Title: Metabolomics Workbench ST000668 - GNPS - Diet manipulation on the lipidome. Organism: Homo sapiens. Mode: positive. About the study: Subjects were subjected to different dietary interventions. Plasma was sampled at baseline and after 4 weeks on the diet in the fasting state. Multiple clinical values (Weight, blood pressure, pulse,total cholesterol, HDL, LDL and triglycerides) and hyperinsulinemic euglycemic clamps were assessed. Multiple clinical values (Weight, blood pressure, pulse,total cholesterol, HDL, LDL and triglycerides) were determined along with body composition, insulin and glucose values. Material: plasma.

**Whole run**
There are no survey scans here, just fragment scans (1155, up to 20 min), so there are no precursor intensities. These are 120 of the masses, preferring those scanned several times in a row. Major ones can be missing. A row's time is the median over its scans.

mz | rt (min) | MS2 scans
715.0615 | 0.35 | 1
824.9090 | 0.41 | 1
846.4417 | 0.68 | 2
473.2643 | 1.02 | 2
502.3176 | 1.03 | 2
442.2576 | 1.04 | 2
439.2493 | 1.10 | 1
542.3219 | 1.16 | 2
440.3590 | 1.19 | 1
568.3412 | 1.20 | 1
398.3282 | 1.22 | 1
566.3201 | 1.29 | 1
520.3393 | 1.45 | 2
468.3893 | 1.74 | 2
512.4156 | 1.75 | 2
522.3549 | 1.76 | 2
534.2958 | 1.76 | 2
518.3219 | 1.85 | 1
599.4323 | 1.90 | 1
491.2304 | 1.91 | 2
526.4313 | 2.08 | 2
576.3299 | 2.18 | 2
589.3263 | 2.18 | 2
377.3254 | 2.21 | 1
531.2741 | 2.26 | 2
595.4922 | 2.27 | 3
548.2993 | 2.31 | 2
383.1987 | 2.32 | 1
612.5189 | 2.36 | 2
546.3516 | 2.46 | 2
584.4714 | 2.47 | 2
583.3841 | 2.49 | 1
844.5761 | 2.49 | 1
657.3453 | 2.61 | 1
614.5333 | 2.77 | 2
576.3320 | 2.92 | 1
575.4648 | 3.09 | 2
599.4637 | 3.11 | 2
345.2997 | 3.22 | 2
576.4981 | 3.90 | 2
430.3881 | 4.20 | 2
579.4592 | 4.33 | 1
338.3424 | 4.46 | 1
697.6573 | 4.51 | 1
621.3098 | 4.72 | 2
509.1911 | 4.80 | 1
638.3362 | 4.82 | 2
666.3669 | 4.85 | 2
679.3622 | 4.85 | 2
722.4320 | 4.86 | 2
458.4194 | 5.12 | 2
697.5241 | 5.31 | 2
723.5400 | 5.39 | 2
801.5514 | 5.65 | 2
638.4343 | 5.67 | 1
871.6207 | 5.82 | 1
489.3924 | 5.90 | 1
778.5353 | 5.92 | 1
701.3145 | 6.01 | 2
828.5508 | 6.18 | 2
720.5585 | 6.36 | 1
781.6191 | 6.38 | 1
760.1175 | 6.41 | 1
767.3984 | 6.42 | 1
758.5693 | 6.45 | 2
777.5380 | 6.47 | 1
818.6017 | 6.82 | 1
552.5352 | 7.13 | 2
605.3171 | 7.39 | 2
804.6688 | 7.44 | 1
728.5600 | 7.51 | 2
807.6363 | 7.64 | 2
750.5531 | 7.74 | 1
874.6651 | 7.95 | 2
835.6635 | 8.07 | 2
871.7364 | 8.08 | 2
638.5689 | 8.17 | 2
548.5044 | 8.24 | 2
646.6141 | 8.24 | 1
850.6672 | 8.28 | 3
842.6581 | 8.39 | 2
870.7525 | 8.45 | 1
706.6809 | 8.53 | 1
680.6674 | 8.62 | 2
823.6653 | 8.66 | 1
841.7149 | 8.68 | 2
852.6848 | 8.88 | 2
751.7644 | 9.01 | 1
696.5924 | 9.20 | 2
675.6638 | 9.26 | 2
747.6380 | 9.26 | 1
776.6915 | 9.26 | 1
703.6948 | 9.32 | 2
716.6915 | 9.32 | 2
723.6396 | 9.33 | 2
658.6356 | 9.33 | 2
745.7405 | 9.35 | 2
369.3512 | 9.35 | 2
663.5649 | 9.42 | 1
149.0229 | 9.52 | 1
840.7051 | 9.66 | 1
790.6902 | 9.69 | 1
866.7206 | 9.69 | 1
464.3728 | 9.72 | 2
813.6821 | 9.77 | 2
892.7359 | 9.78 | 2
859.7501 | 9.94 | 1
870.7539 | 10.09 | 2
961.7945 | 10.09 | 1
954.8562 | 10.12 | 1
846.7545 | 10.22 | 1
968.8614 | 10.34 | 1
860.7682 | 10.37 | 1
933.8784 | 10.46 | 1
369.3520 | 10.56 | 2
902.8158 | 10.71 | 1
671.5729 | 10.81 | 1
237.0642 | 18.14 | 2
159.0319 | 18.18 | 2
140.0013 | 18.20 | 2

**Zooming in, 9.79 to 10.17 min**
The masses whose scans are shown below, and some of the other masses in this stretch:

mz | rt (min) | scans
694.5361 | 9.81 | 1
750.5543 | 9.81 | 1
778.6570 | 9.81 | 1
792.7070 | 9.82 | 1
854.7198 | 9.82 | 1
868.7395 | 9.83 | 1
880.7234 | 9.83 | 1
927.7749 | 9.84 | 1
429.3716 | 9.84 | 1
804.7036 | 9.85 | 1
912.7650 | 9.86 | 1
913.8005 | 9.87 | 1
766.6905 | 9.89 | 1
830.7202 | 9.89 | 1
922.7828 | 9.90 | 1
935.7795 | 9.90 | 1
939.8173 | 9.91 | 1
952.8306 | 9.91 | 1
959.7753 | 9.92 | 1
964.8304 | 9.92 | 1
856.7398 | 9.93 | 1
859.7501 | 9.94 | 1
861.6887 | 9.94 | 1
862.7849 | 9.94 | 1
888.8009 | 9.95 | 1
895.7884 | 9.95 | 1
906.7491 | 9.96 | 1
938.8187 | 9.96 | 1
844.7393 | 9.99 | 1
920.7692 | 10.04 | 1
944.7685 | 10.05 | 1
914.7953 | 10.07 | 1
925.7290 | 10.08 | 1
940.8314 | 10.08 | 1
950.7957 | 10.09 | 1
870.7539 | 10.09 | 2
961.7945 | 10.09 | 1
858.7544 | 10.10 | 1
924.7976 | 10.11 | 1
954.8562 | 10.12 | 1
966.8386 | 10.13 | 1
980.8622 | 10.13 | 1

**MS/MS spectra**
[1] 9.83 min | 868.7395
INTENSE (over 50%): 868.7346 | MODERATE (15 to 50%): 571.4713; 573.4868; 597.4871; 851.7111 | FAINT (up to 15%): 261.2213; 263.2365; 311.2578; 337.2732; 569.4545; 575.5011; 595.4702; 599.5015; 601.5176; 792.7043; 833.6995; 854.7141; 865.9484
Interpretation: triacylglycerol; TG 52:6; C55H94O6; [M+NH4]+.
Peaks:
868.7346: C55H98NO6+ (precursor)
851.7111: C55H95O6+ loss of NH3
833.6995: C55H93O5+ loss of H2O + NH3
599.5015: C39H67O4+
597.4871: C39H65O4+
595.4702: C39H63O4+
573.4868: C37H65O4+
571.4713: C37H63O4+
569.4545: C37H61O4+
261.2213: C18H29O+

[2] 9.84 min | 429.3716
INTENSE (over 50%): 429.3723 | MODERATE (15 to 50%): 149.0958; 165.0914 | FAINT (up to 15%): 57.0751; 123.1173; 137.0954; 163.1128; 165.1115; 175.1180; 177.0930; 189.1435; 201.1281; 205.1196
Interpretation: Ion formula C29H49O2+; adduct and structure open. Confidence 0.98. Class: Prenol lipids.
Ranked candidates for C29H48O2 [M+H]+:
Cc1c(C)c2c(c(C)c1O)CCC(C)(C=CCC(C)CCCC(C)CCCC(C)C)O2 (0.26)
other (0.74)
Peaks:
429.3723: C29H49O2+ (precursor)
201.1281: C14H17O+
165.0914: C10H13O2+
149.0958: C10H13O+
137.0954: C9H13O+
123.1173: C9H15+

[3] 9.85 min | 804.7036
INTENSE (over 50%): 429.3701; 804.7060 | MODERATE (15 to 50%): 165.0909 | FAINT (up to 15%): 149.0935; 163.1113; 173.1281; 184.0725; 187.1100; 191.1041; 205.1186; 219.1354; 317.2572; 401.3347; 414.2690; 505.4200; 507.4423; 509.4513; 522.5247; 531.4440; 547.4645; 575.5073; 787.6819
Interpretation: Best ion formula, uncertain: C50H94NO6+.
Peaks:
804.7060: C50H94NO6+ (precursor)
787.6819: C50H91O6+ loss of NH3
531.4440: C34H59O4+
522.5247: C34H68NO2+
507.4423: C32H59O4+
429.3701: C29H49O2+
165.0909: C10H13O2+
163.1113: C11H15O+

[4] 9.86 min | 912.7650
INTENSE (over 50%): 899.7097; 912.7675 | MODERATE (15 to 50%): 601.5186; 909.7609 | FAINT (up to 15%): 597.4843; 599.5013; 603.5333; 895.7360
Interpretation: Best ion formula, uncertain: C57H102NO7+. Much of the strong signal is not assigned to this ion.

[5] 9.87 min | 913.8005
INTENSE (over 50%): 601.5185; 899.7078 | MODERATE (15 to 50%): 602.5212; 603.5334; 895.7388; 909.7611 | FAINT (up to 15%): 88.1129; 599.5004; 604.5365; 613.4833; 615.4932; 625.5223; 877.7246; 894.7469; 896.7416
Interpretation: Best ion formula, uncertain: C58H106NO6+. What was isolated is the M+1 isotope of that ion.

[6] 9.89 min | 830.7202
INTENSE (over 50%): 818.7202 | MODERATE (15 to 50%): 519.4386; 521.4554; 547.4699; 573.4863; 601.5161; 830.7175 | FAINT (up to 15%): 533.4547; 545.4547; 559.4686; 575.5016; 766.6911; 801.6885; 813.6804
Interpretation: Ion formula C52H96NO6+; adduct and structure open. Confidence 0.98. Class: Glycerolipids.
Peaks:
830.7175: C52H96NO6+ (precursor)
601.5161: C39H69O4+
575.5016: C37H67O4+
573.4863: C37H65O4+
547.4699: C35H63O4+
545.4547: C35H61O4+
521.4554: C33H61O4+
519.4386: C33H59O4+

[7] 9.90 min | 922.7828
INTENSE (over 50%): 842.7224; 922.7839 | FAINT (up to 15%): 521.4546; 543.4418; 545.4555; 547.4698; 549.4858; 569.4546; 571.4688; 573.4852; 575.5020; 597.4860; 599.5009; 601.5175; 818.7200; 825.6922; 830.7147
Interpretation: Ion formula C59H104NO6+; adduct and structure open. Confidence 0.97. Class: Glycerolipids.
Peaks:
922.7839: C59H104NO6+ (precursor)
842.7224: C53H96NO6+ loss of C6H8
825.6922: C53H93O6+ loss of C6H11N
601.5175: C39H69O4+
599.5009: C39H67O4+
597.4860: C39H65O4+
575.5020: C37H67O4+
573.4852: C37H65O4+
571.4688: C37H63O4+
569.4546: C37H61O4+
547.4698: C35H63O4+
545.4555: C35H61O4+
521.4546: C33H61O4+

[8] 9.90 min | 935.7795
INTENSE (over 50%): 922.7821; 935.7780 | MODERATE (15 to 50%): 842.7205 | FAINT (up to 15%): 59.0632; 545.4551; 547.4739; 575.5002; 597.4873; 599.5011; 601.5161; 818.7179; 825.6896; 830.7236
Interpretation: Best ion formula, uncertain: C59H103N2O6+. This ion alone may not settle the call.

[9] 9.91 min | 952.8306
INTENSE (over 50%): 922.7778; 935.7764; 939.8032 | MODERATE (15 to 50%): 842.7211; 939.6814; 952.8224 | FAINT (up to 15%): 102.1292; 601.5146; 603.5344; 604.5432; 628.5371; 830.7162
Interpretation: Best ion formula, uncertain: C61H110NO6+. Much of the strong signal is not assigned to this ion.

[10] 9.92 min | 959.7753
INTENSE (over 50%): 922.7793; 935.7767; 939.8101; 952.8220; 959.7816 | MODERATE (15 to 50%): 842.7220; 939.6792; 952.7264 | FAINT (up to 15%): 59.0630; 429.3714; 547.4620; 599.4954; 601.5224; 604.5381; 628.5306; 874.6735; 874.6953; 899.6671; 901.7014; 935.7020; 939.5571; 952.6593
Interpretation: Best ion formula, uncertain: C61H103N2O6+. This ion alone may not settle the call.

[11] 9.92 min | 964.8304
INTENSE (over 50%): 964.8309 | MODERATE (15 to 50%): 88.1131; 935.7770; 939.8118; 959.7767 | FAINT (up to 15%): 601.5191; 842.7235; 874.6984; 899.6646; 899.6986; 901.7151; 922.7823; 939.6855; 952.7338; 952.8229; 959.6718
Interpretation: Best ion formula, uncertain: C62H110NO6+.

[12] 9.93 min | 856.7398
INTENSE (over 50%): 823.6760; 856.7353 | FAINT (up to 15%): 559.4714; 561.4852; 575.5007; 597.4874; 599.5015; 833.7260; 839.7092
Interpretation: Ion formula C54H98NO6+; adduct and structure open.

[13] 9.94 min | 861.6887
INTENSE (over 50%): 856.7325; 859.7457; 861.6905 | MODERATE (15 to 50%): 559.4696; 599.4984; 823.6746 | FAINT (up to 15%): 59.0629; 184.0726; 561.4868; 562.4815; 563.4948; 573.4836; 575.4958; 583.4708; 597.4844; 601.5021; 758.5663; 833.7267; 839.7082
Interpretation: Ion formula C54H94NaO6+; adduct and structure open. This ion alone may not settle the call.

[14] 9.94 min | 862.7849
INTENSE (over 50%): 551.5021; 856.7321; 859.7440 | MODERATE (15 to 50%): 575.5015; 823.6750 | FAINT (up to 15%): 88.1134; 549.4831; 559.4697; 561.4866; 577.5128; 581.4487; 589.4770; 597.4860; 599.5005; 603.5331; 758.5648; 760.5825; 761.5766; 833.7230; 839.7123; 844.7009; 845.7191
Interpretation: [M+NH4]+ of TG 51:2, C54H100O6 (rule-based lipid annotation). Sum composition; the individual chains are not resolved.
Peaks:
603.5331: C39H71O4+
575.5015: C37H67O4+
561.4866: C36H65O4+
551.5021: C35H67O4+

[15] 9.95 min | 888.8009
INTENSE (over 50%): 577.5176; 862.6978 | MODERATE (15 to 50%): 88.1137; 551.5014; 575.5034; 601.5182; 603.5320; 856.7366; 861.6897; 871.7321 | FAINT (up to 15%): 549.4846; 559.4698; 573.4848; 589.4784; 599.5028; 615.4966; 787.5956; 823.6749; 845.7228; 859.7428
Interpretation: Ion formula C56H106NO6+; adduct and structure open. Confidence 1.00. Class: Glycerolipids.
Peaks:
603.5320: C39H71O4+
601.5182: C39H69O4+
577.5176: C37H69O4+
575.5034: C37H67O4+
551.5014: C35H67O4+

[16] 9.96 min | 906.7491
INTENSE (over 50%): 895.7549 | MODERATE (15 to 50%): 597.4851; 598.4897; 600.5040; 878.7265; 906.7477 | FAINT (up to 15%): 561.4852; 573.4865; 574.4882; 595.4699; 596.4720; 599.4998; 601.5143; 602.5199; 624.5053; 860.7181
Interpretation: Best ion formula, uncertain: C58H100NO6+. A better scan would help confirm this.

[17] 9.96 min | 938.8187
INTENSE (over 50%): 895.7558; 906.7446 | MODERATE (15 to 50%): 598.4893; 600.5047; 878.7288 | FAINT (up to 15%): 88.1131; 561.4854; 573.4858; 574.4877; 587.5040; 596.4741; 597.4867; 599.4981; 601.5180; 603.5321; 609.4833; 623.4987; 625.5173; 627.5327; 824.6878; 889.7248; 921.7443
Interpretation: Best ion formula, uncertain: C60H108NO6+.

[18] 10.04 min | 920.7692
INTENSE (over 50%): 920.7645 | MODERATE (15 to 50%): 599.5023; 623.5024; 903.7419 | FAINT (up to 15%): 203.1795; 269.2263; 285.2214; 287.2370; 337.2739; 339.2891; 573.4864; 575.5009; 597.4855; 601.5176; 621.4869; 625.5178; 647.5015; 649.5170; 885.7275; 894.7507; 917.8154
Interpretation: Level 3: TG 56:8 | C59H98O6 | [M+NH4]+.
Peaks:
920.7645: C59H102NO6+ (precursor)
903.7419: C59H99O6+ loss of NH3
894.7507: C57H100NO6+ loss of C2H2
647.5015: C43H67O4+
625.5178: C41H69O4+
623.5024: C41H67O4+
621.4869: C41H65O4+
601.5176: C39H69O4+
599.5023: C39H67O4+
597.4855: C39H65O4+
575.5009: C37H67O4+
573.4864: C37H65O4+
337.2739: C21H37O3+
287.2370: C20H31O+

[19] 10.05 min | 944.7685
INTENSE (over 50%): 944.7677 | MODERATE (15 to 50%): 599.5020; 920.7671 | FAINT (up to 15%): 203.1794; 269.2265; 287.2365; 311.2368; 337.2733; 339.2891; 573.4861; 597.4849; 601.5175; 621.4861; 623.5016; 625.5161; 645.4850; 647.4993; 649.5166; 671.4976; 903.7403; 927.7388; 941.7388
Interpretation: Ion formula C61H102NO6+; adduct and structure open. Confidence 1.00. Class: Glycerolipids.
Peaks:
944.7677: C61H102NO6+ (precursor)
927.7388: C61H99O6+ loss of NH3
903.7403: C59H99O6+ loss of C2H3N
649.5166: C43H69O4+
647.4993: C43H67O4+
645.4850: C43H65O4+
625.5161: C41H69O4+
623.5016: C41H67O4+
621.4861: C41H65O4+
601.5175: C39H69O4+
599.5020: C39H67O4+
597.4849: C39H65O4+
573.4861: C37H65O4+
339.2891: C21H39O3+
337.2733: C21H37O3+
287.2365: C20H31O+

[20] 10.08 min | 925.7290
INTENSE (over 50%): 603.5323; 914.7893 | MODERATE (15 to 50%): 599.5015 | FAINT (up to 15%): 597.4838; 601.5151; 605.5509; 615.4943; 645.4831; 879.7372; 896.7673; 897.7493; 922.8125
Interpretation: Elutes with scan 18, and together they fit one molecule, C59H98O6, as [M+NH4]+ there and [M+Na]+ here. The ion is then C59H98NaO6+.

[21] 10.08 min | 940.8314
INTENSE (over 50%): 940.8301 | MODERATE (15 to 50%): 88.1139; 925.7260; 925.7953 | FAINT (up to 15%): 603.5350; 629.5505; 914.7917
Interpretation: Ion formula C60H110NO6+; adduct and structure open. A better scan would help confirm this.

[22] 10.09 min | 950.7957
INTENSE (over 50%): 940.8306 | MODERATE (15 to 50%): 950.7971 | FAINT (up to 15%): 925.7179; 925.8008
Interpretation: Best ion formula, uncertain: C61H106NO6+. What was isolated is the M+2 isotope of that ion.

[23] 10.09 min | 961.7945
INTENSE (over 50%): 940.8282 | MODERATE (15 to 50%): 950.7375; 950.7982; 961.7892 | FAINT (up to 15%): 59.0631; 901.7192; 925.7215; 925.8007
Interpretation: Ion formula C61H105N2O6+; adduct and structure open. This ion alone may not settle the call. Much of the strong signal is not assigned to this ion.

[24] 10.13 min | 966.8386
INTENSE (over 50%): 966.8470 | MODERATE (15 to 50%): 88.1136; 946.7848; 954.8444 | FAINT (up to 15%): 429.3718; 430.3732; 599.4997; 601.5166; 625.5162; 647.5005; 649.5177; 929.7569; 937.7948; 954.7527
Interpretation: Best ion formula, uncertain: C62H110NO6+. What was isolated is the M+2 isotope of that ion.

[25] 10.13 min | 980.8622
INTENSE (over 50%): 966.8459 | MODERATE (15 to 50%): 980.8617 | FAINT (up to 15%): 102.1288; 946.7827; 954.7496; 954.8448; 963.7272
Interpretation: Best ion formula, uncertain: C63H114NO6+. A better scan would help confirm this. Confidence 0.73.
Peaks:
980.8617: C63H114NO6+ (precursor)
966.8459: C62H112NO6+ loss of CH2
954.8448: C61H112NO6+ loss of C2H2

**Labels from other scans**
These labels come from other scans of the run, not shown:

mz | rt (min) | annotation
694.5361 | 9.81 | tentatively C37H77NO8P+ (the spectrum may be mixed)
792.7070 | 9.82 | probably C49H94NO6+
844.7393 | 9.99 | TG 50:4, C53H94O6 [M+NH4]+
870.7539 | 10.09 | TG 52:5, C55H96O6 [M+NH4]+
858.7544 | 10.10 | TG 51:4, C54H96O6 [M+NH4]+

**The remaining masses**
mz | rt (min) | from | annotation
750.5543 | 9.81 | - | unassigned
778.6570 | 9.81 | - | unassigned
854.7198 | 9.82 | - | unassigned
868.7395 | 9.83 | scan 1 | TG 52:6, C55H94O6 [M+NH4]+
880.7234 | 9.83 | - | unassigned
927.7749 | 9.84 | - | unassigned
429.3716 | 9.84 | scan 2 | C29H49O2+
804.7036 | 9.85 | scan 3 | tentatively C50H94NO6+
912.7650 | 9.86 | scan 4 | tentatively C57H102NO7+ (the spectrum may be mixed)
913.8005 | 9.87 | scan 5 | perhaps an isotope peak of C58H106NO6+
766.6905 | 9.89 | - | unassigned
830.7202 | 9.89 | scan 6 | C52H96NO6+
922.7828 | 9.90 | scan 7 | C59H104NO6+
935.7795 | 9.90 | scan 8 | tentatively C59H103N2O6+
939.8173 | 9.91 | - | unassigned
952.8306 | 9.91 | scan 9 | tentatively C61H110NO6+ (the spectrum may be mixed)
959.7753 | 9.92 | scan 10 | tentatively C61H103N2O6+
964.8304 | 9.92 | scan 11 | tentatively C62H110NO6+
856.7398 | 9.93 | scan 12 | probably C54H98NO6+
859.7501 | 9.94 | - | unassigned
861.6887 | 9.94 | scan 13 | probably C54H94NaO6+
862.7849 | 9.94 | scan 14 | TG 51:2, C54H100O6 [M+NH4]+
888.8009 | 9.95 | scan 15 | C56H106NO6+
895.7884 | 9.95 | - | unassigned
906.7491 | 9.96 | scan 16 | tentatively C58H100NO6+
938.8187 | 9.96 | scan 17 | tentatively C60H108NO6+
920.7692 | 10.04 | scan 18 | TG 56:8, C59H98O6 [M+NH4]+
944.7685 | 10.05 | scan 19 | C61H102NO6+
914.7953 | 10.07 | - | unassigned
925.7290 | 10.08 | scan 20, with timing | probably [M+Na]+ of the molecule that gives 920.7692 (TG 56:8)
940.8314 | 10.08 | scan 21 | probably C60H110NO6+
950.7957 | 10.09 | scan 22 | perhaps an isotope peak of C61H106NO6+
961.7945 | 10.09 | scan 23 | probably C61H105N2O6+ (the spectrum may be mixed)
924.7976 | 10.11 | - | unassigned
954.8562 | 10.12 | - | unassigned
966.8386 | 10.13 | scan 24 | perhaps an isotope peak of C62H110NO6+
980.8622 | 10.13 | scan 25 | tentatively C63H114NO6+

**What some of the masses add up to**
- At 10.04 min, 2 masses probably come from one molecule, TG 56:8 (C59H98O6): 920.7692 [M+NH4]+ and 925.7290 [M+Na]+.